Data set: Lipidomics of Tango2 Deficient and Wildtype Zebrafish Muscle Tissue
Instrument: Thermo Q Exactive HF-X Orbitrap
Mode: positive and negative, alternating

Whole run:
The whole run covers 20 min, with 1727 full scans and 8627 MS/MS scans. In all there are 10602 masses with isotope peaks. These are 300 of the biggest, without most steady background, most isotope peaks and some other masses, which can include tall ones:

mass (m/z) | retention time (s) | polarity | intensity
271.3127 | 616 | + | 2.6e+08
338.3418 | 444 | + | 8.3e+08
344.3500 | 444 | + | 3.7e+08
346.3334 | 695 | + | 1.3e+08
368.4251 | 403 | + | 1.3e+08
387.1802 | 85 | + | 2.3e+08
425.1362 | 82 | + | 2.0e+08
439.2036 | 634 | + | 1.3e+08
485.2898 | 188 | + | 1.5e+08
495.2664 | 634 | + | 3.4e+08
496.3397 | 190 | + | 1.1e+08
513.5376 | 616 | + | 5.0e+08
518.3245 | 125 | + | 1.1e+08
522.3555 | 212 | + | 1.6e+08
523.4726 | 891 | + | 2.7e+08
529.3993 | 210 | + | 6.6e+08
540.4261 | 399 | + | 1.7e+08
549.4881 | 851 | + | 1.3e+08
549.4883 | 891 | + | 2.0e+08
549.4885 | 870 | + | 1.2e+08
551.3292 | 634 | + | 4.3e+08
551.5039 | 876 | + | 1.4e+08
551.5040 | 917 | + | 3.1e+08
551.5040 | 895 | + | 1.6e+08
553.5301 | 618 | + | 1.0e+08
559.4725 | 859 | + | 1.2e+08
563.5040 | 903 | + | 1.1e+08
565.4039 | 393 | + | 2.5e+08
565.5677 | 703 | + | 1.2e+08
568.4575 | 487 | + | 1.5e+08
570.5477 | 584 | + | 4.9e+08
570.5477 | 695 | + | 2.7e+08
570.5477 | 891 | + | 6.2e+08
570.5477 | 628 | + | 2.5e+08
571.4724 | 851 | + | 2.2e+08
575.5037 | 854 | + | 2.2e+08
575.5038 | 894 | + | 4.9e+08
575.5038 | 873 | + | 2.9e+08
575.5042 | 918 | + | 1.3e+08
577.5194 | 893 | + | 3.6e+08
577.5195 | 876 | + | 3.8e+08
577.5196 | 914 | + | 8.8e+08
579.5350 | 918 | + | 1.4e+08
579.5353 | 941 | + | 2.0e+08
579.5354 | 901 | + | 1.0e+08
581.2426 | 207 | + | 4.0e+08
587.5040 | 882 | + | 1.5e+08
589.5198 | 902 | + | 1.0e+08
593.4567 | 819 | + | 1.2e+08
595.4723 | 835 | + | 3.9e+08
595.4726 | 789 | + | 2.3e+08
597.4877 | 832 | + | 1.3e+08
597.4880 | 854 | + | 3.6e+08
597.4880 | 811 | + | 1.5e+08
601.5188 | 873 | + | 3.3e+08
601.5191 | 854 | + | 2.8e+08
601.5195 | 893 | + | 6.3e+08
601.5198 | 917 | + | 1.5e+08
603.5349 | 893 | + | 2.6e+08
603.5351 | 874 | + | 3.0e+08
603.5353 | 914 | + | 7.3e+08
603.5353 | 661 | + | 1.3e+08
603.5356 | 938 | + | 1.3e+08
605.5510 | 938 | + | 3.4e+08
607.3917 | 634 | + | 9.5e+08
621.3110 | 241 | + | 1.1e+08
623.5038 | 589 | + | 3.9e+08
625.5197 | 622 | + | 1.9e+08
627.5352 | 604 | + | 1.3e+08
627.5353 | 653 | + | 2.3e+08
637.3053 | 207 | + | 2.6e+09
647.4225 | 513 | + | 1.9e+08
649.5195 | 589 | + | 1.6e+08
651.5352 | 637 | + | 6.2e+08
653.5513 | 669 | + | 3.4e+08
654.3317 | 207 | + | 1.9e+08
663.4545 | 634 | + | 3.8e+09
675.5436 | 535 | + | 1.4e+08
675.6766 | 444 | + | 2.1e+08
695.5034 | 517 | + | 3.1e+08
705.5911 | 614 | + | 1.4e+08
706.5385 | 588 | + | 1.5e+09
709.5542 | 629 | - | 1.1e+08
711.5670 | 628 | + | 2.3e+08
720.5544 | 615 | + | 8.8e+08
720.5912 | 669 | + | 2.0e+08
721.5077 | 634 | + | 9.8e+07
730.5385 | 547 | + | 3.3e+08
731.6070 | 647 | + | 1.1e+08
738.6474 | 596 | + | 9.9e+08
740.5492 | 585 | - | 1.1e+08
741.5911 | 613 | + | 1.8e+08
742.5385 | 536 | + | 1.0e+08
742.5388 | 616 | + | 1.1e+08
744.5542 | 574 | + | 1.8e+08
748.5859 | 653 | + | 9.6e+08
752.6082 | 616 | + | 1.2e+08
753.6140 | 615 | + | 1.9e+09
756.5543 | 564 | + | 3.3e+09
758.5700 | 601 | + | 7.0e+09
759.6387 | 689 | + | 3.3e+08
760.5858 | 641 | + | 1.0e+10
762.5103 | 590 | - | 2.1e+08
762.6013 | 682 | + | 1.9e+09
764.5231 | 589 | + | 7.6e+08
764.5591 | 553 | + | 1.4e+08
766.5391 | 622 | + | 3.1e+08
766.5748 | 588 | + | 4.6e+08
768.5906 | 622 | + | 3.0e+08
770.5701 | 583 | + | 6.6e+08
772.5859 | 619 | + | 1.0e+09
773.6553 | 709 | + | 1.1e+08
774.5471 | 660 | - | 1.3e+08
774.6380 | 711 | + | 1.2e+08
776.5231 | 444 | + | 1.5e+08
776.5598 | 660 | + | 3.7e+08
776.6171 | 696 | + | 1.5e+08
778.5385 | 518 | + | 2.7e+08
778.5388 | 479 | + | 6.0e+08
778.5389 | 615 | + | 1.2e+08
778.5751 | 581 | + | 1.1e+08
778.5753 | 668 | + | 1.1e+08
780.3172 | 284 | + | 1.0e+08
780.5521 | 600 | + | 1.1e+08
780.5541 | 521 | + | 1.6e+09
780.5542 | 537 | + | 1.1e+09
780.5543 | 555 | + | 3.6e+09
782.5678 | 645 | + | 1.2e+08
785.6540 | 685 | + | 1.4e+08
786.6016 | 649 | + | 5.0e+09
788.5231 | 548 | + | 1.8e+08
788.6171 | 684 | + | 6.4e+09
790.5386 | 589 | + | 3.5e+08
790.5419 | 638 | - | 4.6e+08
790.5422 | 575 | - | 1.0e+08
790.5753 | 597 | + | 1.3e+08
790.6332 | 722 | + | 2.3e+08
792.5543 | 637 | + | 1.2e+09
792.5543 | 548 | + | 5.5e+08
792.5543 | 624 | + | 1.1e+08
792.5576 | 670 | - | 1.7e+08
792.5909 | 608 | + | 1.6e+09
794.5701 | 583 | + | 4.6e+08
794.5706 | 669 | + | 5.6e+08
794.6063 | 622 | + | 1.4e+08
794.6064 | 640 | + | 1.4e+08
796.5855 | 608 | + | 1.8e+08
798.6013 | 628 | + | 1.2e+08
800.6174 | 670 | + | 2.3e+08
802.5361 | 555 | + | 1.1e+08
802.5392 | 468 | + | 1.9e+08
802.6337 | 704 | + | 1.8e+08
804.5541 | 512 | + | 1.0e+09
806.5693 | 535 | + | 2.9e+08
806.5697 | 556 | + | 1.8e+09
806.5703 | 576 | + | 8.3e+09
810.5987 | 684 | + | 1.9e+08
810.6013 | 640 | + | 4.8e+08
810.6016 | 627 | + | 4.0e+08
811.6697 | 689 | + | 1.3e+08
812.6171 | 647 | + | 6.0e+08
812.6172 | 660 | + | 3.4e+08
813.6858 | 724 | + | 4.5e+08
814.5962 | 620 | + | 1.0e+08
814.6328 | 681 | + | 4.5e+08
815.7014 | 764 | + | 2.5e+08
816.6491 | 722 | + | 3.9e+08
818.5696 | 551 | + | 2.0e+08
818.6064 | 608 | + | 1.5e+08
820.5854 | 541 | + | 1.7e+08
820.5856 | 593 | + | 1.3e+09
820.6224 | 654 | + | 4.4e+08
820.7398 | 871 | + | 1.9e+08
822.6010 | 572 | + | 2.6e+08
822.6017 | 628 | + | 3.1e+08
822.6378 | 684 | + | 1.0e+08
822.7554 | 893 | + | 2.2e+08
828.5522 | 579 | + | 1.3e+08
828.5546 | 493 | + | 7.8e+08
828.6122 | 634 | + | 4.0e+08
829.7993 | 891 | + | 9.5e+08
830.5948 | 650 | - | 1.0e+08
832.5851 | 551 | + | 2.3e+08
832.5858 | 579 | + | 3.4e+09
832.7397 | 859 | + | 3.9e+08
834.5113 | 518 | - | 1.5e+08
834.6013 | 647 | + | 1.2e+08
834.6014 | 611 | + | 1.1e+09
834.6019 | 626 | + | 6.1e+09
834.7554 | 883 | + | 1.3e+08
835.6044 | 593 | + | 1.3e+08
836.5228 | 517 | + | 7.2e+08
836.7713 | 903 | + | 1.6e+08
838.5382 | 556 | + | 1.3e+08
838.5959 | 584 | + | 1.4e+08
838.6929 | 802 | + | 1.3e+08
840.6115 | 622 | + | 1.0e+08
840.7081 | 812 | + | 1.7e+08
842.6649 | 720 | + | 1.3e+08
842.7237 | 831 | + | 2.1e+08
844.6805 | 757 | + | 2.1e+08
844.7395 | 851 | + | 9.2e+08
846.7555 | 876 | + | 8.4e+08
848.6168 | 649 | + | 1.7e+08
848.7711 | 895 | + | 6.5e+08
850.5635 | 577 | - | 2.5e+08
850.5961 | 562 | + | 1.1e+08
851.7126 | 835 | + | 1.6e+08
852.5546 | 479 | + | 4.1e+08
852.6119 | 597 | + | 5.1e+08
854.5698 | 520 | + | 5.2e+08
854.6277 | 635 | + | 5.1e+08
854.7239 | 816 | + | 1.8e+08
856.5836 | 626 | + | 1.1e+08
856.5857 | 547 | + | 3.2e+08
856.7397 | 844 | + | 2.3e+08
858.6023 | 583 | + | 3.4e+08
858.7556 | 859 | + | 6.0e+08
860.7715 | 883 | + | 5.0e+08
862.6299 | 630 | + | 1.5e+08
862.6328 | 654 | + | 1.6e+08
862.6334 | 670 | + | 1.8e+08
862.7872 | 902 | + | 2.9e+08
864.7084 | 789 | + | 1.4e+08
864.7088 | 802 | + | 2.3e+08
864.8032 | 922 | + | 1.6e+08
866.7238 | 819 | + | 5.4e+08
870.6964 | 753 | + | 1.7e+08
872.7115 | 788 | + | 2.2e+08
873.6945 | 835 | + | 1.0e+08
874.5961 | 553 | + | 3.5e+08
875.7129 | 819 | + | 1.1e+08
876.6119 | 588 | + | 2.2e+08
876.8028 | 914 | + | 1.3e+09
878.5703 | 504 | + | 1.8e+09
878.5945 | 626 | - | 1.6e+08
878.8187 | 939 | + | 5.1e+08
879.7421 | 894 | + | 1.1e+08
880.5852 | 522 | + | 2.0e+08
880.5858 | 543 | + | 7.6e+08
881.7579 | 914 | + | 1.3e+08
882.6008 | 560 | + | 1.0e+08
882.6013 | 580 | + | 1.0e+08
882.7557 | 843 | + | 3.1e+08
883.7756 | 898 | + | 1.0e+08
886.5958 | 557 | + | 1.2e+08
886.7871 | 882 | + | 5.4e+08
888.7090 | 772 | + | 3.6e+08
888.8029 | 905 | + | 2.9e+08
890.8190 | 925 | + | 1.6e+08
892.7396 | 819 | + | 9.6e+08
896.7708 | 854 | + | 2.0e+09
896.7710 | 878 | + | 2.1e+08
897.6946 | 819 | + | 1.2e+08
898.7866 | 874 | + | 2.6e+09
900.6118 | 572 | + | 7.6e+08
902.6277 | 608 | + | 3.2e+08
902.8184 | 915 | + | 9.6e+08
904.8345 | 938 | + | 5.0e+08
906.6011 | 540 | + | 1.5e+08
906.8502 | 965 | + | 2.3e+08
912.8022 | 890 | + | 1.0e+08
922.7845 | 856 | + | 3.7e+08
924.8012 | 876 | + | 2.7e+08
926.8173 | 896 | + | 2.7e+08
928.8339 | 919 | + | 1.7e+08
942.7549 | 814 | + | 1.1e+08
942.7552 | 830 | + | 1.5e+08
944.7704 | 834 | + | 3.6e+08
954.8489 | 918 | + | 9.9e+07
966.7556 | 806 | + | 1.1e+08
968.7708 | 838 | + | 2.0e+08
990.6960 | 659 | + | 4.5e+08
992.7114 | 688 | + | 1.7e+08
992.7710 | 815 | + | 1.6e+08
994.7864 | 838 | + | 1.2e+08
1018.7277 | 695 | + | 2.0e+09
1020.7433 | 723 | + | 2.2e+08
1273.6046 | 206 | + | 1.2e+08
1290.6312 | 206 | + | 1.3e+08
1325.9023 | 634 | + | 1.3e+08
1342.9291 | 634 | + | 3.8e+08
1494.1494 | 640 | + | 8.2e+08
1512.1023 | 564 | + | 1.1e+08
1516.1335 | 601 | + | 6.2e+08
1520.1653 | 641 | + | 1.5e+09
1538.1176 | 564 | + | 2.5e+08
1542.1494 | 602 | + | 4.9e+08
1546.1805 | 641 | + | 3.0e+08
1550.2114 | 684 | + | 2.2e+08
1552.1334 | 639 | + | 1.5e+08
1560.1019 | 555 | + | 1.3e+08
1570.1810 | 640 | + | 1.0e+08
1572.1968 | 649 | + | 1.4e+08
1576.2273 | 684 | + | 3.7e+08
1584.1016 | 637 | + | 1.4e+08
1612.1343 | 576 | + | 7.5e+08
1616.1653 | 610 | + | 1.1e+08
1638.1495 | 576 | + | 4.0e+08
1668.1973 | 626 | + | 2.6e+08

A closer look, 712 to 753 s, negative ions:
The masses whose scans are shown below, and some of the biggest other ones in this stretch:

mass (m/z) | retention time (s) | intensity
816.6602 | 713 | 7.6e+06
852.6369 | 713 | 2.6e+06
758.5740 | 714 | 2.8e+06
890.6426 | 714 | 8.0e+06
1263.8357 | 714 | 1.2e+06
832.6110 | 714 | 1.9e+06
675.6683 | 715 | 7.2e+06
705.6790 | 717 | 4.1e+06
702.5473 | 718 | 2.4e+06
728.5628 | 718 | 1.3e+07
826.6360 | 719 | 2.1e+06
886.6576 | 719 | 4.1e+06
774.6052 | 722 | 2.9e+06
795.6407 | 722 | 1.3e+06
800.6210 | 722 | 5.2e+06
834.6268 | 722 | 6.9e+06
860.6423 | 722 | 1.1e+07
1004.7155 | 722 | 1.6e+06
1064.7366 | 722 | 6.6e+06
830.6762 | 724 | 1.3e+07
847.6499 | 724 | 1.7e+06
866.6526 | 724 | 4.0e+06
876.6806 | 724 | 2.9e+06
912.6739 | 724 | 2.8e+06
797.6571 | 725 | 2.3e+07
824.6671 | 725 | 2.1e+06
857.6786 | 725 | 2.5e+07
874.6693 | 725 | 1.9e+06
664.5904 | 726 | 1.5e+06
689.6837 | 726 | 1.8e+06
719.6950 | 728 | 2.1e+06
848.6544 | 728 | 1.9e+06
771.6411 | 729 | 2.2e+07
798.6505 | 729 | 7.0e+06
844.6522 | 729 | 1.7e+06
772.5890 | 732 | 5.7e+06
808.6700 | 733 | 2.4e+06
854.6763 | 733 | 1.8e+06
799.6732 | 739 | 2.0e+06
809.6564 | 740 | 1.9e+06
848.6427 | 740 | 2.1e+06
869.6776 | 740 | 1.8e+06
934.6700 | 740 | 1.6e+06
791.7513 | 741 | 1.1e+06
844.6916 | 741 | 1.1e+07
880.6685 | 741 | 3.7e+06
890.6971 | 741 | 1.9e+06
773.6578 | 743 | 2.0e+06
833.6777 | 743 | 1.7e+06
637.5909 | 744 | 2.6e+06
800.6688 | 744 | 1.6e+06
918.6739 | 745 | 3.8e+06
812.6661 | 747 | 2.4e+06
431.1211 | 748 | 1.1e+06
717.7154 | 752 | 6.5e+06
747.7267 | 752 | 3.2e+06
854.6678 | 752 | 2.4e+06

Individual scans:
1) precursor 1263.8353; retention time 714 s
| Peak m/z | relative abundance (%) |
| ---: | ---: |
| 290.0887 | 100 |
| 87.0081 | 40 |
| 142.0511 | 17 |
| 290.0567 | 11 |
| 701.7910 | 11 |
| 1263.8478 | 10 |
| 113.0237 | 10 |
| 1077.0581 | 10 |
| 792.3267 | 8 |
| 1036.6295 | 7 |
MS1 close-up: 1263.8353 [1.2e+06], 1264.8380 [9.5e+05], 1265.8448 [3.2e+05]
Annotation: C65H119N2O21-; most likely C65H120N2O21 as [M-H]-. No structure assigned. Estimated probability 0.89. Likely class: Sphingolipids.
Fragment ions: m/z 142.0511 C6H8NO3-; m/z 290.0567 C13H10N2O6-•; m/z 290.0887 C11H16NO8-; m/z 1263.8478 C65H119N2O21- (precursor)
Candidates for C65H120N2O21 [M-H]-, with the chance of each: GM3 d18:1/24:0, CCCCCCCCCCCCCC=CC(O)C(COC1OC(CO)C(OC2OC(CO)C(O)C(OC3(C(=O)O)CC(O)C(NC(C)=O)C(C(O)C(O)CO)O3)C2O)C(O)C1O)NC(=O)CCCCCCCCCCCCCCCCCCCCCCC: 0.28; GM3 d20:1/22:0, CCCCCCCCCCCCCCCC=CC(O)C(COC1OC(CO)C(OC2OC(CO)C(O)C(OC3(C(=O)O)CC(O)C(NC(C)=O)C(C(O)C(O)CO)O3)C2O)C(O)C1O)NC(=O)CCCCCCCCCCCCCCCCCCCCC: 0.10; not listed: 0.62

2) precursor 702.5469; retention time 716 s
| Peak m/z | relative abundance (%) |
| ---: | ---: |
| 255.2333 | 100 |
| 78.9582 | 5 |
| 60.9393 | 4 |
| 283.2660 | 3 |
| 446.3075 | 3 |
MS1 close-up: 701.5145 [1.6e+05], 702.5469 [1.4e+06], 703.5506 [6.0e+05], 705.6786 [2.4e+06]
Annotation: Ion formula C39H77NO7P-; adduct and structure open. Estimated probability 0.99.
Fragment ions: m/z 255.2333 C16H31O2-

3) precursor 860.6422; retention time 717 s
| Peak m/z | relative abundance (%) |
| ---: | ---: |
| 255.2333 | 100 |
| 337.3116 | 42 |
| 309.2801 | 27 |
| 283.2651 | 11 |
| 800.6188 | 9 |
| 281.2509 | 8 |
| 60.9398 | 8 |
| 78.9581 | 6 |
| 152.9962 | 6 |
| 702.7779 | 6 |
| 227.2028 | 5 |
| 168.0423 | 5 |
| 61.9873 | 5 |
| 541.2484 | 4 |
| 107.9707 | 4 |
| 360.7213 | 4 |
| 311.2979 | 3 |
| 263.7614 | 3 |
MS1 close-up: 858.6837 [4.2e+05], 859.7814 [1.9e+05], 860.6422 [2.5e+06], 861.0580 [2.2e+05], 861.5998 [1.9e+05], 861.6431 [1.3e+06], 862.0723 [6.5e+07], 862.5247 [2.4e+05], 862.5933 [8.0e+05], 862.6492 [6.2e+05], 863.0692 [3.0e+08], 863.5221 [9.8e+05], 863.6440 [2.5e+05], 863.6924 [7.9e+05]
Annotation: The fragments point to phosphatidylcholine: PC 16:0_22:1, C46H90NO8P, [M+HCOO]-. Double-bond positions are not determined.
Fragment ions: m/z 152.9962 C3H6O5P-; m/z 227.2028 C14H27O2-; m/z 255.2333 C16H31O2-; m/z 281.2509 C18H33O2-; m/z 283.2651 C18H35O2-; m/z 309.2801 C20H37O2-; m/z 337.3116 C22H41O2-; m/z 800.6188 C45H87NO8P- (C2H4O2 lost)

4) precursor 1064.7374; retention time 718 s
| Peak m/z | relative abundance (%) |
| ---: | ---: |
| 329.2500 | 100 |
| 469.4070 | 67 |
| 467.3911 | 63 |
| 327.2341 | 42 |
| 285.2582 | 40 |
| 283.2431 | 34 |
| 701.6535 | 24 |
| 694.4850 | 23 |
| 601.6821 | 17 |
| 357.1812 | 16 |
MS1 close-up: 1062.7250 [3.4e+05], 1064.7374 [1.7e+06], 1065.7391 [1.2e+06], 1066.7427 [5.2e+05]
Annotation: C63H103NO10P-; most likely C62H102NO8P as [M+HCOO]-. No structure assigned. Estimated probability 0.77. Likely class: Glycerophospholipids. A better scan would help confirm this.
Fragment ions: m/z 283.2431 C21H31-; m/z 327.2341 C22H31O2-; m/z 329.2500 C22H33O2-; m/z 469.4070 C32H53O2-

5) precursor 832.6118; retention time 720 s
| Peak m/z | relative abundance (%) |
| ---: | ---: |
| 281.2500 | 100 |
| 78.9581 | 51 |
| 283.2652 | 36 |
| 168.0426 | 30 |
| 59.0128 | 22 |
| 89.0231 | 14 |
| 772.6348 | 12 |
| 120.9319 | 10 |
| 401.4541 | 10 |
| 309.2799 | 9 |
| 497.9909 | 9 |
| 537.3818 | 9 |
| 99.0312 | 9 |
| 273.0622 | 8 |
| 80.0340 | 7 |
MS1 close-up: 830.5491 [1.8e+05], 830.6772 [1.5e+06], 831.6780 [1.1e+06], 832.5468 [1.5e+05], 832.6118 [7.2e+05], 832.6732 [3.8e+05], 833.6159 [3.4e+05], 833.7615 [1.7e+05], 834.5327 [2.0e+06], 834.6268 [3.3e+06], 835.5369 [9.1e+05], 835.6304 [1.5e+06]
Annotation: C45H87NO10P-; most likely C44H86NO8P as [M+HCOO]-. No structure assigned. Estimated probability 0.90. Likely class: Glycerophospholipids.
Fragment ions: m/z 168.0426 C8H8O4-•; m/z 281.2500 C18H33O2-; m/z 283.2652 C18H35O2-; m/z 309.2799 C20H37O2-; m/z 537.3818 C31H53O7-

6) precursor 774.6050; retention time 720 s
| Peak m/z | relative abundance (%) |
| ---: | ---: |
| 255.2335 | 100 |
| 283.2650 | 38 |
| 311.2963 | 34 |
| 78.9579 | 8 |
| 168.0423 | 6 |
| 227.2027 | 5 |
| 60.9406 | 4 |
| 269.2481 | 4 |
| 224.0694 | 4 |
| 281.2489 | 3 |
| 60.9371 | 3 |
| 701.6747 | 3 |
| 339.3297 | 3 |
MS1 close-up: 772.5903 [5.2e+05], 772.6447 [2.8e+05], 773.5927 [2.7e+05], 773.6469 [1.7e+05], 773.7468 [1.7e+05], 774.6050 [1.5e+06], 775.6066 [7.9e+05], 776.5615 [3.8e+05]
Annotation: C43H85NO8P-; most likely C43H86NO8P as [M-H]-. No structure assigned. Estimated probability 0.90. Likely class: Glycerophospholipids.
Fragment ions: m/z 227.2027 C14H27O2-; m/z 255.2335 C16H31O2-; m/z 283.2650 C18H35O2-; m/z 311.2963 C20H39O2-

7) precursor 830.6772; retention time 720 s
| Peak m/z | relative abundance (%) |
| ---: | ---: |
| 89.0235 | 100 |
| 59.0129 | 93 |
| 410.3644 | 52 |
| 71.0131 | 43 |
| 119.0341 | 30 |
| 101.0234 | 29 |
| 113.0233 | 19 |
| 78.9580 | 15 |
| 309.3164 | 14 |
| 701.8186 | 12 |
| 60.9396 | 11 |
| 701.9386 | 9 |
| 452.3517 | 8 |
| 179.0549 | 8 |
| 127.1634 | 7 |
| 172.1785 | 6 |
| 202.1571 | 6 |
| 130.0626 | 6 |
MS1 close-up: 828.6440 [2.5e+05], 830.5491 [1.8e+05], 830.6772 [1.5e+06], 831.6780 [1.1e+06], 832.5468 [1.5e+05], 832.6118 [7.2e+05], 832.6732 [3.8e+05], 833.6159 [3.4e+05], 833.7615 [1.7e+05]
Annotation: Tentative composition C47H92NO10-. Another ion of the same compound would help confirm this.

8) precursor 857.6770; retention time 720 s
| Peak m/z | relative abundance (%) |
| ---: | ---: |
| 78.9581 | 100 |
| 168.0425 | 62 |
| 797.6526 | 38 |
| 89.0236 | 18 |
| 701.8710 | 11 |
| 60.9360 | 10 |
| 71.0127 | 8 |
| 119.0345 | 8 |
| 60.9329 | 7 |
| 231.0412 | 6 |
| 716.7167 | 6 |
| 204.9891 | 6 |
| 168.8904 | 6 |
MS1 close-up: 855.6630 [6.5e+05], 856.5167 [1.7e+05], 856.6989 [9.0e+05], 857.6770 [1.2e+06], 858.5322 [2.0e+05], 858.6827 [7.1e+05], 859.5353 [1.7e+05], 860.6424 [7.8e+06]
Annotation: Lipid: SM 42:2;O2 (C47H93N2O6P, [M+HCOO]-). Only the total of carbons and double bonds is known.
Fragment ions: m/z 231.0412 C11H7N2O4-

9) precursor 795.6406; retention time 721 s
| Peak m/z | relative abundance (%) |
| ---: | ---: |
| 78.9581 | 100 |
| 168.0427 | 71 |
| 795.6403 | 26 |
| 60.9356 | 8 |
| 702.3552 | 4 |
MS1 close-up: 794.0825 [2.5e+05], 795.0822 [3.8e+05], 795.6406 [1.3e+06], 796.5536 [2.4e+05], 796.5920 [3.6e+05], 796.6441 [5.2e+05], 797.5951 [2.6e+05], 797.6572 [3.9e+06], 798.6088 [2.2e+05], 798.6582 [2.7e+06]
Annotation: Tentative composition C46H88N2O6P-. Another ion of the same compound would help confirm this.

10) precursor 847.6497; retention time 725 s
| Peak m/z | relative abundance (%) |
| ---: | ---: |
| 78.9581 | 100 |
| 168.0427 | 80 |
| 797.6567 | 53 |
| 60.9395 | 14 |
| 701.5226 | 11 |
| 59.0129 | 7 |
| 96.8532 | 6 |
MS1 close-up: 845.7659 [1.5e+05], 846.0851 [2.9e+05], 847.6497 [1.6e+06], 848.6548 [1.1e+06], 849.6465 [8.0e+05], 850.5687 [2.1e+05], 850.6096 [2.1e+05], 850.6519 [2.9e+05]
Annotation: Appears at about the same time as scan 8, and the two masses fit one molecule, C47H93N2O6P, as [M+HCOO]- there and [M+Cl]- here. The ion is then C47H93ClN2O6P-.

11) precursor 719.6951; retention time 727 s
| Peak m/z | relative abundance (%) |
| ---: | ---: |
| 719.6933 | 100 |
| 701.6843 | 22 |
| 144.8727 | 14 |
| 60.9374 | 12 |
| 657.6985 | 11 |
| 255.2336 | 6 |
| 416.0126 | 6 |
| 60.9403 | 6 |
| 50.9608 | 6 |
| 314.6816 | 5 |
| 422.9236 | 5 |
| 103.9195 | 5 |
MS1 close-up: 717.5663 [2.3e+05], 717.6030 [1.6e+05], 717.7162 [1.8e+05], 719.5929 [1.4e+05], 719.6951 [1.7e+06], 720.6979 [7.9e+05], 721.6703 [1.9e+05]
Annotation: Tentative composition C47H91O4-.

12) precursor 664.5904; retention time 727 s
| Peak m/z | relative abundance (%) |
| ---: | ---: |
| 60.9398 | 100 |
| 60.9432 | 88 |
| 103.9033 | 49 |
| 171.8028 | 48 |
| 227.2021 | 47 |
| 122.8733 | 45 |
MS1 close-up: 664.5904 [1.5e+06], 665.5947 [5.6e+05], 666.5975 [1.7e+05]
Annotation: Tentative composition C41H78NO5-. A better scan would help confirm this. Much of the strong signal is not assigned to this ion.

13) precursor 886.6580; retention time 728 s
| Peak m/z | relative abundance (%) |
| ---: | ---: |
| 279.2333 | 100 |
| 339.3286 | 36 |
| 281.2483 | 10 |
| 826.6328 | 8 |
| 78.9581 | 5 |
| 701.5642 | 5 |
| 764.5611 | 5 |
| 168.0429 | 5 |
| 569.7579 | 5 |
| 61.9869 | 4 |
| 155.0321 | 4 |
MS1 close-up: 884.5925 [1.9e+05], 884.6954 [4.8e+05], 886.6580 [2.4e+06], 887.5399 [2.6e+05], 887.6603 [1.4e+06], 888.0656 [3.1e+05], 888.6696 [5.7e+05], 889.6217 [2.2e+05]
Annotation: [M+HCOO]- of PC 18:2_22:0, C48H92NO8P (rule-based lipid annotation).
Fragment ions: m/z 168.0429 C4H11NO4P-; m/z 279.2333 C18H31O2-; m/z 339.3286 C22H43O2-; m/z 826.6328 C47H89NO8P- (C2H4O2 lost)

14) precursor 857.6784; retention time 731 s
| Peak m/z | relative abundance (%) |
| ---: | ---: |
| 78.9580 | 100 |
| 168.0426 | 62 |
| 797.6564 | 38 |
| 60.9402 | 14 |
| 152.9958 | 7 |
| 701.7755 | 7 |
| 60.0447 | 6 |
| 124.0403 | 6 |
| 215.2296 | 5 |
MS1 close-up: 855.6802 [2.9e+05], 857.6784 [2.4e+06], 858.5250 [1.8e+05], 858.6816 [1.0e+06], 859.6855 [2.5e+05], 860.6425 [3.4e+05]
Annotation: Level 3: SM 42:2;O2 | C47H93N2O6P | [M+HCOO]-. Only the total of carbons and double bonds is known.
Fragment ions: m/z 124.0403 C6H6NO2-; m/z 168.0426 C8H8O4-•; m/z 797.6564 C46H90N2O6P- (C2H4O2 lost)

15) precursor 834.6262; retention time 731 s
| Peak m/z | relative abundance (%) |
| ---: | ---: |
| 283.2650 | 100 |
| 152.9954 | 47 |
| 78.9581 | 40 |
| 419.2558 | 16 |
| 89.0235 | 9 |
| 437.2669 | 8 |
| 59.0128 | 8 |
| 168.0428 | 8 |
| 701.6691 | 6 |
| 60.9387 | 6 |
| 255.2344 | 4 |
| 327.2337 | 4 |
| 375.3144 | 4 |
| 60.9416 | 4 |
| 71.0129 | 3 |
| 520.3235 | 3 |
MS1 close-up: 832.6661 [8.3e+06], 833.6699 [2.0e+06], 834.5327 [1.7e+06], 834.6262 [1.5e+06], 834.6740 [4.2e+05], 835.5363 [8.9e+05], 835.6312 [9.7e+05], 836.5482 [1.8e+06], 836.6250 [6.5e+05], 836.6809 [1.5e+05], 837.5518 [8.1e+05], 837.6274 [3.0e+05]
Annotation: Ion formula C45H89NO10P-; adduct and structure open. A better scan would help confirm this. The spectrum may be mixed.

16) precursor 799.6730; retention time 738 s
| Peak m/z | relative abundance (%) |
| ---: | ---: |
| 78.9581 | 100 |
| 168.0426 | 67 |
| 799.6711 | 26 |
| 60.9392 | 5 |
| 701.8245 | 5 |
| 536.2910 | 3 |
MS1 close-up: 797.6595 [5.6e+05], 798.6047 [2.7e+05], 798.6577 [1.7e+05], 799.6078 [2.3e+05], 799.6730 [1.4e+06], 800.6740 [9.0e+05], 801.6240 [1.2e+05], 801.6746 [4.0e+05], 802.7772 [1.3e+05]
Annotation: Tentative composition C46H92N2O6P-. Another ion of the same compound would help confirm this.

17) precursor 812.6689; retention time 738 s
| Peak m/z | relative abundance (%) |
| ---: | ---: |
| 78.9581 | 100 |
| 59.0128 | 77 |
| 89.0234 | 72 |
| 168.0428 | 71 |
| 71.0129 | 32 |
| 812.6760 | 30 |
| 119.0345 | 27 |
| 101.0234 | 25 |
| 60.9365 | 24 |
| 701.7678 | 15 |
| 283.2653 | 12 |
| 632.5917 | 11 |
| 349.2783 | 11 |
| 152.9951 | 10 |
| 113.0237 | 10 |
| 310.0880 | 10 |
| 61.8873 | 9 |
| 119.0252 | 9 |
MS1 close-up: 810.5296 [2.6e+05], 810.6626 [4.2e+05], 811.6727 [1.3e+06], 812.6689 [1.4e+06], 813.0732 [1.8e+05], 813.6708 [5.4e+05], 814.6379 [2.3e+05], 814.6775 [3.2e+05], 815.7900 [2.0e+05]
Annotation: Tentative composition C47H90NO9-.

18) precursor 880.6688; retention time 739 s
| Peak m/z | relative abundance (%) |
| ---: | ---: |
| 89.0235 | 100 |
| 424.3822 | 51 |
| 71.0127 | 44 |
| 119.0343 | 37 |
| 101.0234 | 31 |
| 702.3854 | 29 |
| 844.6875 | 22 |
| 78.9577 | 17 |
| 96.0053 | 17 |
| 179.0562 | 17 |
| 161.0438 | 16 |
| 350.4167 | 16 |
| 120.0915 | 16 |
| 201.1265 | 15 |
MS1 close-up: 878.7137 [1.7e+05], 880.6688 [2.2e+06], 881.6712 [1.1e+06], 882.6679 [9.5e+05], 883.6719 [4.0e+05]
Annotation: Tentative composition C48H95ClNO10-. Another ion of the same compound would help confirm this.

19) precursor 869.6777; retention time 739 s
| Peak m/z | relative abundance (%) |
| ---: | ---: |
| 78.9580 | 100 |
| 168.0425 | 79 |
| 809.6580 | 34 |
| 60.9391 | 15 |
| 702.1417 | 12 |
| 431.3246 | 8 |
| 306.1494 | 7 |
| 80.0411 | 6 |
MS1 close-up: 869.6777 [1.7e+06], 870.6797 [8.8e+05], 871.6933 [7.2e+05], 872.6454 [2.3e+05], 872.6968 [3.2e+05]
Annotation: Tentative composition C49H94N2O8P-. Another ion of the same compound would help confirm this.

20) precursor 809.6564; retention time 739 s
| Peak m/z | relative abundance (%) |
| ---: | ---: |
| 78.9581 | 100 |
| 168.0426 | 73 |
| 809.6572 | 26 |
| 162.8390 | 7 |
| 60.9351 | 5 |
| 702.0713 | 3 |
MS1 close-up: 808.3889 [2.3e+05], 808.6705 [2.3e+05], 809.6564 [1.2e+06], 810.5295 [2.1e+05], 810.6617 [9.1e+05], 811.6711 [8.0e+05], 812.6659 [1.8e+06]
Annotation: Comes out with scan 19, whose fragments include this mass, so it may be a piece formed before the scan. From this scan alone: Tentative composition C47H90N2O6P-. Another ion of the same compound would help confirm this.

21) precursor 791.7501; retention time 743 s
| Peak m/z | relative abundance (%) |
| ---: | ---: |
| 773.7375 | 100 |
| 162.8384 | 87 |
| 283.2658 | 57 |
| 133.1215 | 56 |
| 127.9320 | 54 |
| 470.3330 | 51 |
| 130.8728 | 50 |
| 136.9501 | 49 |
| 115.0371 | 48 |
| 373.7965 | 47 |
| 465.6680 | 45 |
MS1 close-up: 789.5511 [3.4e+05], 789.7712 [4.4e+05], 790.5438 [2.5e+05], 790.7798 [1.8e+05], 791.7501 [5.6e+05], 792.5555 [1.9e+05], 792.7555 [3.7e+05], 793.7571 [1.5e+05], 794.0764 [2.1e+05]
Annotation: Ion formula C51H99O5-; adduct and structure open. A better scan would help confirm this. Much of the strong signal is not assigned to this ion.

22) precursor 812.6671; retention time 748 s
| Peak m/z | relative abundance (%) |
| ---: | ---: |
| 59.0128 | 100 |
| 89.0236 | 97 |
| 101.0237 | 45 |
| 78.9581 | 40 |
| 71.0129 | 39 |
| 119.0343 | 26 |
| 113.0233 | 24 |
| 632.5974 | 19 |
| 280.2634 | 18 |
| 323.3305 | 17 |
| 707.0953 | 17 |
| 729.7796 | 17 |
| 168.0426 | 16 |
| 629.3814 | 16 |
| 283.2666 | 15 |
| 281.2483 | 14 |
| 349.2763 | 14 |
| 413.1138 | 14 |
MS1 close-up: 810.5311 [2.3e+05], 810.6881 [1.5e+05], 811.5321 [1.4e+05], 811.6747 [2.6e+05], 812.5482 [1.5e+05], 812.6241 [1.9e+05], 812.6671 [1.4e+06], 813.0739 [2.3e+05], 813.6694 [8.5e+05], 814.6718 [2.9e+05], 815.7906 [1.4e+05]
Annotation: Tentative composition C47H90NO9-. A better scan would help confirm this.

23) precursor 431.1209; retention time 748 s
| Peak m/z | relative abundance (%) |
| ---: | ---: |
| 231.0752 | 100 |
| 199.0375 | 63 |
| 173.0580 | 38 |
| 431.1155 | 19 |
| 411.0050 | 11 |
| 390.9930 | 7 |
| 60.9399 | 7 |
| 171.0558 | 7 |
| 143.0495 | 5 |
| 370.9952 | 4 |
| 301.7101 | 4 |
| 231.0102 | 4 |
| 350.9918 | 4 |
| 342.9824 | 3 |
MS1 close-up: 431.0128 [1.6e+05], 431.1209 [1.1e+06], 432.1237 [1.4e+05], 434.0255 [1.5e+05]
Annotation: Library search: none. Tentative formulas, best first: C19H19N4O8-, score 0.26.

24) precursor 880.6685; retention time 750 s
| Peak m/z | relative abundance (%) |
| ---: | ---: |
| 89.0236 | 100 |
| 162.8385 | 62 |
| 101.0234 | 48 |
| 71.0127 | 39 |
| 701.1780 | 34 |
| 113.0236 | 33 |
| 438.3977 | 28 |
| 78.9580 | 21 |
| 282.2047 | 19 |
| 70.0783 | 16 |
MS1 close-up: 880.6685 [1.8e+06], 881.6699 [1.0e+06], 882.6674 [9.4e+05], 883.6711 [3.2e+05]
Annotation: Tentative composition C48H95ClNO10-. Another ion of the same compound would help confirm this.

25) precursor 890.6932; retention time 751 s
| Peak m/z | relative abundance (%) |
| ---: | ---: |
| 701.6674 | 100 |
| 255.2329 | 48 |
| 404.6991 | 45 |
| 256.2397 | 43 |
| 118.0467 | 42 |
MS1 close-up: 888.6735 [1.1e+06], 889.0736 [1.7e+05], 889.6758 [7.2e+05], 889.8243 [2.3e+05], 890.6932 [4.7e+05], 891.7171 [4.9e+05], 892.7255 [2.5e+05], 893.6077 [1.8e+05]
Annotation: This mass peaks at the same time as that of scan 18, and the two masses fit one molecule, C48H95NO10, as [M+Cl]- there and [M+HCOO]- here. So this ion is probably C49H96NO12-.
Fragment ions: m/z 255.2329 C16H31O2-; m/z 701.6674 C43H89O6-

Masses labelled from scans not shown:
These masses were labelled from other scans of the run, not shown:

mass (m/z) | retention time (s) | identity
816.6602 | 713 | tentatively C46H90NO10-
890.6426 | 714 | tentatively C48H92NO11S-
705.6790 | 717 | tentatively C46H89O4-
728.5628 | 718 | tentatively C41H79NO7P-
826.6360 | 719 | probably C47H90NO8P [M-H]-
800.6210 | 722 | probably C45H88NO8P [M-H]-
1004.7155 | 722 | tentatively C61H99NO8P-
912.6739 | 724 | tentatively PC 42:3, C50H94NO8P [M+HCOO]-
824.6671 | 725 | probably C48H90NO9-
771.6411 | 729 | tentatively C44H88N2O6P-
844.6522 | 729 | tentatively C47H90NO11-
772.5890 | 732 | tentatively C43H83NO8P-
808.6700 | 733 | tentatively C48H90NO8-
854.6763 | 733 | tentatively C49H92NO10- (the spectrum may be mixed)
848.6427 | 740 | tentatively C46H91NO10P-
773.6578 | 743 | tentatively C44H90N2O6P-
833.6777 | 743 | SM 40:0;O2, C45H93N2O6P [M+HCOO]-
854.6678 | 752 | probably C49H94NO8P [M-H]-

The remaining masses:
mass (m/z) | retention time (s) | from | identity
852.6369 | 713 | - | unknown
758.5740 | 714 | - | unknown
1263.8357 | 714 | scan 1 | probably C65H120N2O21 [M-H]-
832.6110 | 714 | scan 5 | probably C44H86NO8P [M+HCOO]-
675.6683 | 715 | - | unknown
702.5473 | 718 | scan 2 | C39H77NO7P-
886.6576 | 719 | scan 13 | PC 18:2_22:0, C48H92NO8P [M+HCOO]-
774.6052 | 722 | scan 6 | probably C43H86NO8P [M-H]-
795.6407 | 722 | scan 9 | tentatively C46H88N2O6P-
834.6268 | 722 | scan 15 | probably C45H89NO10P- (the spectrum may be mixed)
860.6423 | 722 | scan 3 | PC 16:0_22:1, C46H90NO8P [M+HCOO]-
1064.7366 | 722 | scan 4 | probably C62H102NO8P [M+HCOO]-
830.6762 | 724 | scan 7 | tentatively C47H92NO10-, which with 876.6806 and 866.6526 fits [M-H]- of C47H93NO10
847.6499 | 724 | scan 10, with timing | probably [M+Cl]- of the molecule that gives 857.6786 (SM 42:2;O2)
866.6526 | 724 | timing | probably [M+Cl]- of the molecule that gives 830.6762 (tentatively C47H93NO10)
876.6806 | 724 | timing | probably [M+HCOO]- of the molecule that gives 830.6762 (tentatively C47H93NO10)
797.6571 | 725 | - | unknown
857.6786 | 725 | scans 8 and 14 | SM 42:2;O2, C47H93N2O6P [M+HCOO]-
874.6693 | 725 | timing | probably [M+NO3]- of the molecule that gives 857.6786 (SM 42:2;O2)
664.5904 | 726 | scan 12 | tentatively C41H78NO5- (the spectrum may be mixed)
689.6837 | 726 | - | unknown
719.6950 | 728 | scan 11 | tentatively C47H91O4-
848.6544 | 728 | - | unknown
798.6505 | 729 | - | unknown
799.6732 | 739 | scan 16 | tentatively C46H92N2O6P-
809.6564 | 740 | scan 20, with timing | C47H90N2O6P-, probably an in-source fragment of the molecule that gives 869.6776 (tentatively C49H94N2O8P-)
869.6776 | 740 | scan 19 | tentatively C49H94N2O8P-
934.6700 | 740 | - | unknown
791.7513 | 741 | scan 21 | probably C51H99O5- (the spectrum may be mixed)
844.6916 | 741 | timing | probably [M-H]- of the molecule that gives 880.6685 (tentatively C48H95NO10)
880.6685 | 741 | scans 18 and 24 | tentatively C48H95ClNO10-, which with 844.6916 and 890.6971 fits [M+Cl]- of C48H95NO10
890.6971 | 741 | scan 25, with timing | probably [M+HCOO]- of the molecule that gives 880.6685 (tentatively C48H95NO10)
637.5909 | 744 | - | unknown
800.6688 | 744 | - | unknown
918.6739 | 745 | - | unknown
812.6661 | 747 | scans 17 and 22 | tentatively C47H90NO9-
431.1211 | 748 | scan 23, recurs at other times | unknown (perhaps background, or a peak's tail)
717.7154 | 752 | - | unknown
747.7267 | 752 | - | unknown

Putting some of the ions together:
- At 724 s, 3 masses probably come from one molecule, C47H93NO10: 830.6762 [M-H]-, 876.6806 [M+HCOO]- and 866.6526 [M+Cl]-.
- At 725 s, 3 masses probably come from one molecule, SM 42:2;O2 (C47H93N2O6P): 857.6786 [M+HCOO]-, 847.6499 [M+Cl]- and 874.6693 [M+NO3]-.
- At 741 s, 3 masses probably come from one molecule, C48H95NO10: 880.6685 [M+Cl]-, 844.6916 [M-H]- and 890.6971 [M+HCOO]-.